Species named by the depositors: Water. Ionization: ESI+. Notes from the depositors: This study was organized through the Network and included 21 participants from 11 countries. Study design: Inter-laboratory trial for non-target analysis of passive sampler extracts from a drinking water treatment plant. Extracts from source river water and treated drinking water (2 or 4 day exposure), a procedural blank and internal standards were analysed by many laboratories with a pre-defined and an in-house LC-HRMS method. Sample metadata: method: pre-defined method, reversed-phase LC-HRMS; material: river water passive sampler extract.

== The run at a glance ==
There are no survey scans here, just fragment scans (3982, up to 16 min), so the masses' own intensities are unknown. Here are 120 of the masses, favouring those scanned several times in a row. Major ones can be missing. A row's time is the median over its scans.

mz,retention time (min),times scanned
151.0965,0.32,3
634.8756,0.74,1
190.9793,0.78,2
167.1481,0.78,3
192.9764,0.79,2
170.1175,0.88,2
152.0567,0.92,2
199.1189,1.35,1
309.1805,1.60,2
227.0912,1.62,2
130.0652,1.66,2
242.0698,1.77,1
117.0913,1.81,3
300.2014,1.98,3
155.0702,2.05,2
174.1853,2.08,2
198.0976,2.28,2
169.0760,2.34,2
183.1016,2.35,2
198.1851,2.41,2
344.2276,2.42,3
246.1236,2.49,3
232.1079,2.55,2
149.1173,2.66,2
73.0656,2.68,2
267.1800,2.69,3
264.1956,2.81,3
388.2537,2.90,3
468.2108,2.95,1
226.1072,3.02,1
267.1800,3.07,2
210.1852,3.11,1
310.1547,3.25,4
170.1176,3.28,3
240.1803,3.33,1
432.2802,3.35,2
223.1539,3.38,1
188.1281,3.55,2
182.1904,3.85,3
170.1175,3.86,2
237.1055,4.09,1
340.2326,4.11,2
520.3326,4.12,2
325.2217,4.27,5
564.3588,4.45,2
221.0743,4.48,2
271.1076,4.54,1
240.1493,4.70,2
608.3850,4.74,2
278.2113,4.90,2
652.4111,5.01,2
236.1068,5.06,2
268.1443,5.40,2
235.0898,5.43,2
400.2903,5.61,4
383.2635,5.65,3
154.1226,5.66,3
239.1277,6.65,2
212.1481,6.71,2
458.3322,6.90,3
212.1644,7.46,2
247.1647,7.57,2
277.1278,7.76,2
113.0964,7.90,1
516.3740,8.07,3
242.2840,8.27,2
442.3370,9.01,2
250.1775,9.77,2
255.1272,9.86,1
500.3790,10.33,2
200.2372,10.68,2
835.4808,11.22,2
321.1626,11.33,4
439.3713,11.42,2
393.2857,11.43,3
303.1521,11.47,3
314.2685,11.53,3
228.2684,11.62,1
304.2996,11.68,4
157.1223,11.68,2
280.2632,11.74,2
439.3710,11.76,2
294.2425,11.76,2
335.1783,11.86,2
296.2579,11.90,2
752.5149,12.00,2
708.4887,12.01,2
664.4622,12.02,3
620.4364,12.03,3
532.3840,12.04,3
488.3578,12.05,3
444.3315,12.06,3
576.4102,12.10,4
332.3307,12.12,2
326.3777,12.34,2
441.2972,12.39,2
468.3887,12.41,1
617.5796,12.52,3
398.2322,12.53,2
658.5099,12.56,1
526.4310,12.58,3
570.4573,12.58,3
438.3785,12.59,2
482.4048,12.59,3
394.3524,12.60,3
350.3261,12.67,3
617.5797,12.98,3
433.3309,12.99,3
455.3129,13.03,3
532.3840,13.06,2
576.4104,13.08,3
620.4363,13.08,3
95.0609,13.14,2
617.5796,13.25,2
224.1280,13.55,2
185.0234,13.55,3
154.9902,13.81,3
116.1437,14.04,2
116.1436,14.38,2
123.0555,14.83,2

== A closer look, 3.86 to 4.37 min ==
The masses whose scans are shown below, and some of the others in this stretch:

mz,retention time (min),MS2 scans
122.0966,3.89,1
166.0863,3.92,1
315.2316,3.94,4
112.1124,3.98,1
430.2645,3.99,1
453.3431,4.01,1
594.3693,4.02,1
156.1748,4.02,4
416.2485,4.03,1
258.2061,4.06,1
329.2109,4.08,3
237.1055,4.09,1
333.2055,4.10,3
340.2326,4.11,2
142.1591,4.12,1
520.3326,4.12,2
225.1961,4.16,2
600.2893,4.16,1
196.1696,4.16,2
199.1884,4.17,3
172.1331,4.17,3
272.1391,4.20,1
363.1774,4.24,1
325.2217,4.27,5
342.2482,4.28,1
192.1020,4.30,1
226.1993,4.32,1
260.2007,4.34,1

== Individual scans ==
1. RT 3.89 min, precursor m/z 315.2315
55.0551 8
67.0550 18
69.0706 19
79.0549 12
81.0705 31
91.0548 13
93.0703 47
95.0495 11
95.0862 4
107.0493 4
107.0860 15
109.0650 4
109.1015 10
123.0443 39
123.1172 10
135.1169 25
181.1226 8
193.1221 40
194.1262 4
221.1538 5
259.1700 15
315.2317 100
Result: Likely formula C21H30O2 ([M+H]+, ion C21H31O2+).
Possible structures for C21H30O2 [M+H]+ (probability):
  0.16 delta9-Tetrahydrocannabinol, CCCCCc1cc(O)c2c(c1)OC(C)(C)C1CCC(C)=CC21
  0.14 Cannabidiol, C=C(C)C1CCC(C)=CC1c1c(O)cc(CCCCC)cc1O
  0.04 C=C(C)C1CC(C)C=CC1c1c(O)cc(CCCCC)cc1O
  0.04 C=C(C)C1CCC=C(C)C1c1c(O)cc(CCCCC)cc1O
  0.62 not listed
Annotated peaks:
  55.0551 C4H7+
  67.0550 C5H7+
  69.0706 C5H9+
  79.0549 C6H7+
  81.0705 C6H9+
  91.0548 C7H7+
  93.0703 C7H9+
  95.0495 C6H7O+
  95.0862 C7H11+
  107.0493 C7H7O+
  107.0860 C8H11+
  109.0650 C7H9O+
  109.1015 C8H13+
  123.0443 C7H7O2+
  123.1172 C9H15+
  135.1169 C10H15+
  181.1226 C11H17O2+
  193.1221 C12H17O2+
  221.1538 C14H21O2+ (loss of C7H10)
  259.1700 C17H23O2+ (loss of C4H8)
  315.2317 C21H31O2+ precursor

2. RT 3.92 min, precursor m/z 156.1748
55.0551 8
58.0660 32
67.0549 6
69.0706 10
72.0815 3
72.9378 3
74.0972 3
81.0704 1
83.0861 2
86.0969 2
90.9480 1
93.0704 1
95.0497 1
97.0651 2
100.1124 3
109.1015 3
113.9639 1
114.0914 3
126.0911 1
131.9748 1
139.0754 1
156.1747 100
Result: The ion is C10H22N+.
Annotated peaks:
  55.0551 C4H7+
  58.0660 C3H8N+ (loss of C7H14)
  67.0549 C5H7+
  69.0706 C5H9+ (loss of C5H13N)
  72.0815 C4H10N+ (loss of C6H12)
  74.0972 C4H12N+ (loss of C6H10)
  83.0861 C6H11+ (loss of C4H11N)
  86.0969 C5H12N+ (loss of C5H10)
  100.1124 C6H14N+ (loss of C4H8)
  156.1747 C10H22N+ precursor

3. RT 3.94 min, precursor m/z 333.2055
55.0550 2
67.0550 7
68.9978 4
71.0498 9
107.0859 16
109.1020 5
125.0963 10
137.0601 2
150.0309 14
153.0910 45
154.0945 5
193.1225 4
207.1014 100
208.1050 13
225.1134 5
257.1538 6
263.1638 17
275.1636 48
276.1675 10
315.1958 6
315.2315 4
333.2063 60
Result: Likely formula C20H28O4 ([M+H]+, ion C20H29O4+). Class: Benzopyrans.
Possible structures for C20H28O4 [M+H]+ (probability):
  0.53 Cannabichromanon, CCCCCc1cc(O)c2c(c1)OC(C)(C)C(CCC(C)=O)C2=O
  0.47 not listed
Annotated peaks:
  67.0550 C5H7+
  68.9978 C3HO2+
  71.0498 C4H7O+
  107.0859 C8H11+
  109.1020 C8H13+
  125.0963 C8H13O+
  150.0309 C8H6O3+•
  153.0910 C9H13O2+
  193.1225 C12H17O2+
  207.1014 C12H15O3+
  225.1134 C12H17O4+
  257.1538 C17H21O2+ (loss of C3H8O2)
  315.1958 C20H27O3+ (loss of H2O)
  333.2063 C20H29O4+ precursor

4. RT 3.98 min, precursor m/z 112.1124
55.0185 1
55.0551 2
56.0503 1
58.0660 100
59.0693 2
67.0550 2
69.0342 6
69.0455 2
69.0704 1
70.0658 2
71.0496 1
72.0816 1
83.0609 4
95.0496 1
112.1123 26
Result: The ion is C7H14N+.
Possible structures for C7H14N [M]+ (probability):
  0.41 1,1-dimethyl-3,6-dihydro-2H-pyridin-1-ium, C[N+]1(C)CC=CCC1
  0.03 C=CC1CC[N+]1(C)C (in silico)
  0.56 not listed
Annotated peaks:
  58.0660 C3H8N+ (loss of C4H6)
  112.1123 C7H14N+ precursor

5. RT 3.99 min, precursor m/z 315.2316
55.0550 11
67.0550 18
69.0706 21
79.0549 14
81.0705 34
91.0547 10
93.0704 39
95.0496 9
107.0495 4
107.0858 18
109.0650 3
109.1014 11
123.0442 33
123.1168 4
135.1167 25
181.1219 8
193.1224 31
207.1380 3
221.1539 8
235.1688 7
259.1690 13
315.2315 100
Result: Likely formula C21H30O2 ([M+H]+, ion C21H31O2+).
Possible structures for C21H30O2 [M+H]+ (probability):
  0.16 delta9-Tetrahydrocannabinol, CCCCCc1cc(O)c2c(c1)OC(C)(C)C1CCC(C)=CC21
  0.14 Cannabidiol, C=C(C)C1CCC(C)=CC1c1c(O)cc(CCCCC)cc1O
  0.04 C=C(C)C1CC(C)C=CC1c1c(O)cc(CCCCC)cc1O
  0.04 C=C(C)C1CCC=C(C)C1c1c(O)cc(CCCCC)cc1O
  0.62 not listed
Annotated peaks:
  55.0550 C4H7+
  67.0550 C5H7+
  69.0706 C5H9+
  79.0549 C6H7+
  81.0705 C6H9+
  91.0547 C7H7+
  93.0704 C7H9+
  95.0496 C6H7O+
  107.0495 C7H7O+
  107.0858 C8H11+
  109.0650 C7H9O+
  109.1014 C8H13+
  123.0442 C7H7O2+
  123.1168 C9H15+
  135.1167 C10H15+
  181.1219 C11H17O2+
  193.1224 C12H17O2+
  207.1380 C13H19O2+
  221.1539 C14H21O2+ (loss of C7H10)
  235.1688 C15H23O2+ (loss of C6H8)
  259.1690 C17H23O2+ (loss of C4H8)
  315.2315 C21H31O2+ precursor

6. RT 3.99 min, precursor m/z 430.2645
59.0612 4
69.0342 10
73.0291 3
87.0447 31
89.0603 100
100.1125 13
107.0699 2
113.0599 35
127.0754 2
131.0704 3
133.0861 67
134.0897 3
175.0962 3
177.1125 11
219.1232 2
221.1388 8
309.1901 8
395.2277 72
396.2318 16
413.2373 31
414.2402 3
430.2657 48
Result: Likely formula C18H36O10 ([M+NH4]+, ion C18H40NO10+).
Possible structures for C18H36O10 [M+NH4]+ (probability):
  0.08 O=C(O)CCCOCCOCCOCCOCCOCCOCCOCCO (in silico)
  0.08 COC(=O)CCOCCOCCOCCOCCOCCOCCOCCO
  0.04 O=CCOCCOCCOCCOCCOCCOCCOCCOCCO (in silico)
  0.80 not listed
Annotated peaks:
  69.0342 C4H5O+
  87.0447 C4H7O2+
  89.0603 C4H9O2+
  113.0599 C6H9O2+
  133.0861 C6H13O3+
  177.1125 C8H17O4+
  221.1388 C10H21O5+
  395.2277 C18H35O9+ (loss of H2O + NH3)
  430.2657 C18H40NO10+ precursor

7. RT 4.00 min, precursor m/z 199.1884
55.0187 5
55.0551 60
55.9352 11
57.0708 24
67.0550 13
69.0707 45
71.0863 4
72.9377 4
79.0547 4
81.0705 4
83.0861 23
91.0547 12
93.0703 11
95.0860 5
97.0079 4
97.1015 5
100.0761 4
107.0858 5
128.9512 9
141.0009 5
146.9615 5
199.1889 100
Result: The ion is C12H24NO+. What was isolated is the M+1 isotope of that ion.

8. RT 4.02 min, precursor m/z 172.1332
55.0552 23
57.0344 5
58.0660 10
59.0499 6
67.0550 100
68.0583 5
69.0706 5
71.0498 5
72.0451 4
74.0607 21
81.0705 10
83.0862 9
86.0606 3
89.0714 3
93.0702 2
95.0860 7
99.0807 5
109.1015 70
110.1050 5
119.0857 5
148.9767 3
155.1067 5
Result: The ion is C9H18NO2+.
Annotated peaks:
  55.0552 C4H7+
  57.0344 C3H5O+
  59.0499 C3H7O+
  67.0550 C5H7+
  69.0706 C5H9+
  71.0498 C4H7O+
  81.0705 C6H9+ (loss of C3H9NO2)
  83.0862 C6H11+ (loss of C3H7NO2)
  95.0860 C7H11+ (loss of C2H7NO2)
  99.0807 C6H11O+ (loss of C3H7NO)
  109.1015 C8H13+ (loss of CH5NO2)
  119.0857 C9H11+ (loss of 2 H2O + NH3)
  155.1067 C9H15O2+ (loss of NH3)

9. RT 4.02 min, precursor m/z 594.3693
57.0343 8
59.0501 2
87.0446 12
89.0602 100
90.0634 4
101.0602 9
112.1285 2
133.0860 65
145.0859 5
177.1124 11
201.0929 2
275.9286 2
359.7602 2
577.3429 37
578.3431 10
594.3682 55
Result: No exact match. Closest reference: dodecaethylene glycol, OCCOCCOCCOCCOCCOCCOCCOCCOCCOCCOCCOCCO ([M+NH4]+ 564.3590), shifted by +30.0106 (+CH2O). So [M+NH4]+ of C25H52O14. The scaffold is a hypothesis.
Annotated peaks:
  87.0446 C4H7O2+
  89.0602 C4H9O2+
  133.0860 C6H13O3+
  177.1124 C8H17O4+
  577.3429 C25H53O14+ (loss of NH3)
  594.3682 C25H56NO14+ precursor

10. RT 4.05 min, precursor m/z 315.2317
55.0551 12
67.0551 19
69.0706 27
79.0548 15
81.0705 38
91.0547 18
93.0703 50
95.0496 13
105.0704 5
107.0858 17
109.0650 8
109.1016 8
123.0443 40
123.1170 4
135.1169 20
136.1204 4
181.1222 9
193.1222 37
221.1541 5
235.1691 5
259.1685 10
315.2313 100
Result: Likely formula C21H30O2 ([M+H]+, ion C21H31O2+).
Possible structures for C21H30O2 [M+H]+ (probability):
  0.16 delta9-Tetrahydrocannabinol, CCCCCc1cc(O)c2c(c1)OC(C)(C)C1CCC(C)=CC21
  0.14 Cannabidiol, C=C(C)C1CCC(C)=CC1c1c(O)cc(CCCCC)cc1O
  0.04 C=C(C)C1CC(C)C=CC1c1c(O)cc(CCCCC)cc1O
  0.04 C=C(C)C1CCC=C(C)C1c1c(O)cc(CCCCC)cc1O
  0.62 not listed
Annotated peaks:
  55.0551 C4H7+
  67.0551 C5H7+
  69.0706 C5H9+
  79.0548 C6H7+
  81.0705 C6H9+
  91.0547 C7H7+
  93.0703 C7H9+
  95.0496 C6H7O+
  105.0704 C8H9+
  107.0858 C8H11+
  109.0650 C7H9O+
  109.1016 C8H13+
  123.0443 C7H7O2+
  123.1170 C9H15+
  135.1169 C10H15+
  181.1222 C11H17O2+
  193.1222 C12H17O2+
  221.1541 C14H21O2+ (loss of C7H10)
  235.1691 C15H23O2+ (loss of C6H8)
  315.2313 C21H31O2+ precursor

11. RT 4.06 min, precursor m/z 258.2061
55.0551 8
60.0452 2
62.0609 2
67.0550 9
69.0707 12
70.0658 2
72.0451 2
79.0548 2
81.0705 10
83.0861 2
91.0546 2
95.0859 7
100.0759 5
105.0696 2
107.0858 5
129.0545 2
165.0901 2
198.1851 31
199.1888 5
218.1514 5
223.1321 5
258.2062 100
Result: The ion is C14H28NO3+.
Annotated peaks:
  55.0551 C4H7+
  60.0452 C2H6NO+
  62.0609 C2H8NO+
  67.0550 C5H7+
  69.0707 C5H9+
  70.0658 C4H8N+
  72.0451 C3H6NO+
  79.0548 C6H7+
  81.0705 C6H9+
  83.0861 C6H11+
  91.0546 C7H7+
  95.0859 C7H11+
  100.0759 C5H10NO+
  105.0696 C8H9+
  107.0858 C8H11+
  129.0545 C6H9O3+
  198.1851 C12H24NO+ (loss of C2H4O2)
  258.2062 C14H28NO3+ precursor

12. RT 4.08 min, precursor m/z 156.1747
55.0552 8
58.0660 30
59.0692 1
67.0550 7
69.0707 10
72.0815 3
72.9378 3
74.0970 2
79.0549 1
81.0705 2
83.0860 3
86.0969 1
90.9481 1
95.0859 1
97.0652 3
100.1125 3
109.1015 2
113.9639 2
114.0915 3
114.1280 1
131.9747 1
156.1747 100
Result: The ion is C10H22N+.
Annotated peaks:
  55.0552 C4H7+
  58.0660 C3H8N+ (loss of C7H14)
  67.0550 C5H7+
  69.0707 C5H9+ (loss of C5H13N)
  72.0815 C4H10N+ (loss of C6H12)
  74.0970 C4H12N+ (loss of C6H10)
  81.0705 C6H9+
  83.0860 C6H11+ (loss of C4H11N)
  100.1125 C6H14N+ (loss of C4H8)
  156.1747 C10H22N+ precursor

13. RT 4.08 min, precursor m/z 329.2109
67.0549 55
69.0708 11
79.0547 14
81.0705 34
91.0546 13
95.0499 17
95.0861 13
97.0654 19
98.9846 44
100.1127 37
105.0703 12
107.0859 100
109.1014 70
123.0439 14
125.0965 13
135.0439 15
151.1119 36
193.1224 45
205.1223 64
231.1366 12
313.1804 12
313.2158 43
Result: The ion is C21H29O3+.
Annotated peaks:
  67.0549 C5H7+
  69.0708 C5H9+
  79.0547 C6H7+
  81.0705 C6H9+
  91.0546 C7H7+
  95.0499 C6H7O+
  95.0861 C7H11+
  97.0654 C6H9O+
  105.0703 C8H9+
  107.0859 C8H11+
  109.1014 C8H13+
  123.0439 C7H7O2+
  125.0965 C8H13O+
  135.0439 C8H7O2+
  151.1119 C10H15O+
  193.1224 C12H17O2+
  205.1223 C13H17O2+
  313.1804 C20H25O3+ (loss of CH4)

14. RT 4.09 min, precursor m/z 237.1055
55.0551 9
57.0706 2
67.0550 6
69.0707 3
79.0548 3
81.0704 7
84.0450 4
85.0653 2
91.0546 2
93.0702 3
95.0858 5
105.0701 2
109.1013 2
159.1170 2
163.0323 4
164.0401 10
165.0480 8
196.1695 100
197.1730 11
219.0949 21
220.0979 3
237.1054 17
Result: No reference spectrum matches. Formula: undetermined. Precursor loses H2O to 219.0949. Fragments with one fitting formula: 95.0858 C7H11+, 81.0704 C6H9+.

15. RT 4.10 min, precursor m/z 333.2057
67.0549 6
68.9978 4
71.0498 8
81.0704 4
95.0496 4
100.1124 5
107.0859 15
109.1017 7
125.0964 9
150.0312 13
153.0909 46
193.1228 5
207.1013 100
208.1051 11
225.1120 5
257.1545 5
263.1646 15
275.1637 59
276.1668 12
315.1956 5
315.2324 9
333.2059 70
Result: Likely formula C20H28O4 ([M+H]+, ion C20H29O4+).
Possible structures for C20H28O4 [M+H]+ (probability):
  0.52 Cannabichromanon, CCCCCc1cc(O)c2c(c1)OC(C)(C)C(CCC(C)=O)C2=O
  0.48 not listed
Annotated peaks:
  67.0549 C5H7+
  71.0498 C4H7O+
  81.0704 C6H9+
  95.0496 C6H7O+
  107.0859 C8H11+
  109.1017 C8H13+
  125.0964 C8H13O+
  150.0312 C8H6O3+•
  153.0909 C9H13O2+
  193.1228 C12H17O2+
  207.1013 C12H15O3+
  225.1120 C12H17O4+
  257.1545 C17H21O2+ (loss of C3H8O2)
  263.1646 C16H23O3+ (loss of C4H6O)
  315.1956 C20H27O3+ (loss of H2O)
  333.2059 C20H29O4+ precursor

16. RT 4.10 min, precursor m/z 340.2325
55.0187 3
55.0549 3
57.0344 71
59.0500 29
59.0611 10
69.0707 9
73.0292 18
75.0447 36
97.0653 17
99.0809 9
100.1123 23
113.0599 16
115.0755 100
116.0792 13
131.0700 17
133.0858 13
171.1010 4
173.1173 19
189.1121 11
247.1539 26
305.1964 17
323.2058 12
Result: The ion is C15H34NO7+.
Annotated peaks:
  57.0344 C3H5O+
  59.0500 C3H7O+
  69.0707 C5H9+
  73.0292 C3H5O2+
  75.0447 C3H7O2+
  97.0653 C6H9O+
  99.0809 C6H11O+
  113.0599 C6H9O2+
  115.0755 C6H11O2+
  131.0700 C6H11O3+
  133.0858 C6H13O3+
  173.1173 C9H17O3+
  247.1539 C12H23O5+
  305.1964 C15H29O6+ (loss of H2O + NH3)

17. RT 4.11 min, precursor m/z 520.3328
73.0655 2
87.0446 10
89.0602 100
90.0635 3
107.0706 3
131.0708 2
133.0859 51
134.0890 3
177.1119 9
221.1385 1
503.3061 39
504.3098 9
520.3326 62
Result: Level 2: undecaethylene glycol | C22H46O12 | [M+NH4]+ | OCCOCCOCCOCCOCCOCCOCCOCCOCCOCCOCCO.
Annotated peaks:
  73.0655 C4H9O+
  87.0446 C4H7O2+
  89.0602 C4H9O2+ (*CCOCCO)
  131.0708 C6H11O3+
  133.0859 C6H13O3+ (*CCOCCOCCO)
  177.1119 C8H17O4+ (*CCOCCOCCOCCO)
  221.1385 C10H21O5+ (*CCOCCOCCOCCOCCO)
  503.3061 C22H47O12+ (loss of NH3)
  520.3326 C22H50NO12+ precursor

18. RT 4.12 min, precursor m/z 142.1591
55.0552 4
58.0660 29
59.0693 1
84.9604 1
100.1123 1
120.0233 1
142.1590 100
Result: The ion is C9H20N+.
Annotated peaks:
  55.0552 C4H7+ (loss of C5H13N)
  58.0660 C3H8N+ (loss of C6H12)
  142.1590 C9H20N+ precursor

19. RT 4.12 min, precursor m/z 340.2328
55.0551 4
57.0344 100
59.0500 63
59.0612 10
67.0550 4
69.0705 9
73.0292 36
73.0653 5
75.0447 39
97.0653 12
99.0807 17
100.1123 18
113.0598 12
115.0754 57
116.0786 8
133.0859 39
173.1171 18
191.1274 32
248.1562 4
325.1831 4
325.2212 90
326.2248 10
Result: Likely formula C15H30O7 ([M+NH4]+, ion C15H34NO7+).
Annotated peaks:
  55.0551 C4H7+
  57.0344 C3H5O+
  59.0500 C3H7O+
  69.0705 C5H9+
  73.0292 C3H5O2+
  73.0653 C4H9O+
  75.0447 C3H7O2+
  97.0653 C6H9O+
  99.0807 C6H11O+
  113.0598 C6H9O2+
  115.0754 C6H11O2+
  133.0859 C6H13O3+
  173.1171 C9H17O3+
  191.1274 C9H19O4+

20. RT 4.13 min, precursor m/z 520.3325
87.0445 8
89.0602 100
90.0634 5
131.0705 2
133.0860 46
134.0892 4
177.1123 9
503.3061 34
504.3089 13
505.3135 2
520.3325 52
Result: C22H46O12, seen as [M+NH4]+. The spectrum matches undecaethylene glycol, OCCOCCOCCOCCOCCOCCOCCOCCOCCOCCOCCO (MSI level 2).
Annotated peaks:
  87.0445 C4H7O2+
  89.0602 C4H9O2+ (*CCOCCO)
  131.0705 C6H11O3+
  133.0860 C6H13O3+ (*CCOCCOCCO)
  177.1123 C8H17O4+ (*CCOCCOCCOCCO)
  503.3061 C22H47O12+ (loss of NH3)
  520.3325 C22H50NO12+ precursor

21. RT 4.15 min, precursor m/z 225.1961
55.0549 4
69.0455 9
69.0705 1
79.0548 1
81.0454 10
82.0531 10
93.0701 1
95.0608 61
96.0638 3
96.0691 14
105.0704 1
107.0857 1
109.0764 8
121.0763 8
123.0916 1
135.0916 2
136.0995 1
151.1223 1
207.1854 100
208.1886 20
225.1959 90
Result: Likely formula C13H24N2O ([M+H]+, ion C13H25N2O+).
Possible structures for C13H24N2O [M+H]+ (probability):
  0.31 1-(1H-imidazol-2-yl)decan-1-ol, CCCCCCCCCC(O)c1ncc[nH]1
  0.69 not listed
Annotated peaks:
  55.0549 C4H7+
  69.0455 C3H5N2+
  81.0454 C4H5N2+
  95.0608 C5H7N2+
  109.0764 C6H9N2+
  121.0763 C7H9N2+
  207.1854 C13H23N2+ (loss of H2O)
  225.1959 C13H25N2O+ precursor

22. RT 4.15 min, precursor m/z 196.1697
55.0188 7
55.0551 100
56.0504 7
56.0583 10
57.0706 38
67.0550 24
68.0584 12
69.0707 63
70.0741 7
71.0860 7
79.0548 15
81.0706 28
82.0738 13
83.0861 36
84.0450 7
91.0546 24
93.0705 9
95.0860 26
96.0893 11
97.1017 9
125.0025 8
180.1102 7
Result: The ion is C12H22NO+.
Annotated peaks:
  55.0188 C3H3O+
  55.0551 C4H7+
  56.0504 C3H6N+
  57.0706 C4H9+
  67.0550 C5H7+
  69.0707 C5H9+
  71.0860 C5H11+
  79.0548 C6H7+
  81.0706 C6H9+
  83.0861 C6H11+
  84.0450 C4H6NO+
  91.0546 C7H7+
  93.0705 C7H9+
  95.0860 C7H11+
  97.1017 C7H13+ (loss of C5H9NO)

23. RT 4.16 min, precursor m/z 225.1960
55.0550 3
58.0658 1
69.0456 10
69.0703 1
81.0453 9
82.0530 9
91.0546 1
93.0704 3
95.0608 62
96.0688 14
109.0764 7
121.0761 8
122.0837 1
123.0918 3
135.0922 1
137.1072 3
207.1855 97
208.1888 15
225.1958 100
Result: Likely formula C13H24N2O ([M+H]+, ion C13H25N2O+).
Possible structures for C13H24N2O [M+H]+ (probability):
  0.31 1-(1H-imidazol-2-yl)decan-1-ol, CCCCCCCCCC(O)c1ncc[nH]1
  0.69 not listed
Annotated peaks:
  69.0456 C3H5N2+
  81.0453 C4H5N2+
  95.0608 C5H7N2+
  109.0764 C6H9N2+
  121.0761 C7H9N2+
  207.1855 C13H23N2+ (loss of H2O)
  225.1958 C13H25N2O+ precursor

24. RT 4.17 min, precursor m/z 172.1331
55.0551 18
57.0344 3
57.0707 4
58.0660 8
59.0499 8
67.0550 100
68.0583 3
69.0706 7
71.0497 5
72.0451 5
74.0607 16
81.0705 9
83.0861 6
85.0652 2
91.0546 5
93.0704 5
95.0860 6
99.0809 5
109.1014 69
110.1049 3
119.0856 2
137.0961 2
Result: The ion is C9H18NO2+.
Annotated peaks:
  55.0551 C4H7+
  57.0707 C4H9+
  59.0499 C3H7O+
  67.0550 C5H7+
  69.0706 C5H9+
  71.0497 C4H7O+
  81.0705 C6H9+ (loss of C3H9NO2)
  83.0861 C6H11+ (loss of C3H7NO2)
  91.0546 C7H7+
  93.0704 C7H9+
  95.0860 C7H11+ (loss of C2H7NO2)
  99.0809 C6H11O+ (loss of C3H7NO)
  109.1014 C8H13+ (loss of CH5NO2)

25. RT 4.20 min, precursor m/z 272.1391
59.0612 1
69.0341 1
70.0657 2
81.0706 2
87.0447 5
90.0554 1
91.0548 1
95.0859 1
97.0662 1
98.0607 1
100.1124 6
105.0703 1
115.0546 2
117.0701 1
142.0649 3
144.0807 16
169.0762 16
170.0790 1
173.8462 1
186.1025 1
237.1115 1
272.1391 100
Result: Ion formula probably C15H18N3O2+.
Annotated peaks:
  59.0612 C2H7N2+
  69.0341 C4H5O+
  70.0657 C4H8N+
  81.0706 C6H9+
  87.0447 C4H7O2+
  90.0554 C3H8NO2+
  91.0548 C7H7+
  95.0859 C7H11+
  98.0607 C5H8NO+
  105.0703 C8H9+
  115.0546 C9H7+
  117.0701 C9H9+
  142.0649 C10H8N+
  144.0807 C10H10N+
  169.0762 C11H9N2+
  186.1025 C11H12N3+ (loss of C4H6O2)
  272.1391 C15H18N3O2+ precursor

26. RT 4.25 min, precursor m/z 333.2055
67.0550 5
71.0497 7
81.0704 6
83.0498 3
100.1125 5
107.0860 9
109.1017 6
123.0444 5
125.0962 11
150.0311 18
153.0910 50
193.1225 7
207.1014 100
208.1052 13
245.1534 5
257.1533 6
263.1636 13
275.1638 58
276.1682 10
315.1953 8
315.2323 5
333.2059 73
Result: Likely formula C20H28O4 ([M+H]+, ion C20H29O4+).
Possible structures for C20H28O4 [M+H]+ (probability):
  0.52 Cannabichromanon, CCCCCc1cc(O)c2c(c1)OC(C)(C)C(CCC(C)=O)C2=O
  0.48 not listed
Annotated peaks:
  67.0550 C5H7+
  71.0497 C4H7O+
  81.0704 C6H9+
  107.0860 C8H11+
  109.1017 C8H13+
  123.0444 C7H7O2+
  125.0962 C8H13O+
  150.0311 C8H6O3+•
  153.0910 C9H13O2+
  193.1225 C12H17O2+
  207.1014 C12H15O3+
  245.1534 C16H21O2+ (loss of C4H8O2)
  257.1533 C17H21O2+ (loss of C3H8O2)
  315.1953 C20H27O3+ (loss of H2O)
  333.2059 C20H29O4+ precursor

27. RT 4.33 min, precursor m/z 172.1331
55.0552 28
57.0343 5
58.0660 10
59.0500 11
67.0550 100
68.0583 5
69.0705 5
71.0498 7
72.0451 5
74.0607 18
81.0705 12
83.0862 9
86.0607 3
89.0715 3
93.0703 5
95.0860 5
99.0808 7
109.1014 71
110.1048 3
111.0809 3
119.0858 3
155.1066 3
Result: The ion is C9H18NO2+.
Annotated peaks:
  55.0552 C4H7+
  57.0343 C3H5O+
  59.0500 C3H7O+
  67.0550 C5H7+
  69.0705 C5H9+
  71.0498 C4H7O+
  81.0705 C6H9+ (loss of C3H9NO2)
  83.0862 C6H11+ (loss of C3H7NO2)
  93.0703 C7H9+
  95.0860 C7H11+ (loss of C2H7NO2)
  99.0808 C6H11O+ (loss of C3H7NO)
  109.1014 C8H13+ (loss of CH5NO2)

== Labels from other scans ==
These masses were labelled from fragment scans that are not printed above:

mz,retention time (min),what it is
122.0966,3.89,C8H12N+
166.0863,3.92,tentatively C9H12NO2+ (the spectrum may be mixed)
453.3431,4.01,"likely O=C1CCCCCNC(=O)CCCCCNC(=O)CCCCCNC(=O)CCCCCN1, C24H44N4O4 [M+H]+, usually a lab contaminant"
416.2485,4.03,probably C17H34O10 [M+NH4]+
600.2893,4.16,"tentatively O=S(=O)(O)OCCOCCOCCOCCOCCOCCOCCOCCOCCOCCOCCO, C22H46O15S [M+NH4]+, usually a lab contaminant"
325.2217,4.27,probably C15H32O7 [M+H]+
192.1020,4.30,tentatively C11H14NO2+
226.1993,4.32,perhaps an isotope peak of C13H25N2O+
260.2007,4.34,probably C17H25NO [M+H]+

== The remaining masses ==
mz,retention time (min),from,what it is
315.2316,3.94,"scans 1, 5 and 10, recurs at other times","probably C21H30O2 [M+H]+ (perhaps background, or a peak's tail)"
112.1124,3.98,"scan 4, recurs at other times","C7H14N+ (perhaps background, or a peak's tail)"
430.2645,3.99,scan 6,"probably C18H36O10 [M+NH4]+, in a PEG-type series, so probably a contaminant"
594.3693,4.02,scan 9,"probably C25H52O14 [M+NH4]+, in a PEG-type series, so probably a contaminant"
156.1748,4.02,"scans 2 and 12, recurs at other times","C10H22N+ (perhaps background, or a peak's tail)"
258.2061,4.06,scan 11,C14H28NO3+
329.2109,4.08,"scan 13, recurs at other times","C21H29O3+ (perhaps background, or a peak's tail)"
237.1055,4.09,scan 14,no label
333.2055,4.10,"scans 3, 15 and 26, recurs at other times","probably C20H28O4 [M+H]+ (perhaps background, or a peak's tail)"
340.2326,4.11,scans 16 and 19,probably C15H30O7 [M+NH4]+
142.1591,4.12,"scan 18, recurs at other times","C9H20N+ (perhaps background, or a peak's tail)"
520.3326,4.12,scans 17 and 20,"putatively undecaethylene glycol, C22H46O12 [M+NH4]+, usually a lab contaminant"
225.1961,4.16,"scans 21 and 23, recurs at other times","probably C13H24N2O [M+H]+ (perhaps background, or a peak's tail)"
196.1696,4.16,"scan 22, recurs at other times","C12H22NO+ (perhaps background, or a peak's tail)"
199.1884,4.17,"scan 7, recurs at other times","perhaps an isotope peak of C12H24NO+ (perhaps background, or a peak's tail)"
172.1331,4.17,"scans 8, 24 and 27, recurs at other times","C9H18NO2+ (perhaps background, or a peak's tail)"
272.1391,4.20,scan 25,tentatively C15H18N3O2+
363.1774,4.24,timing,probably [M+K]+ of the molecule that gives 325.2217 (C15H32O7)
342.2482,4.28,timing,probably [M+NH4]+ of the molecule that gives 325.2217 (C15H32O7)

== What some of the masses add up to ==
- At 4.27 min, 3 masses probably come from one molecule, C15H32O7: 325.2217 [M+H]+, 342.2482 [M+NH4]+ and 363.1774 [M+K]+.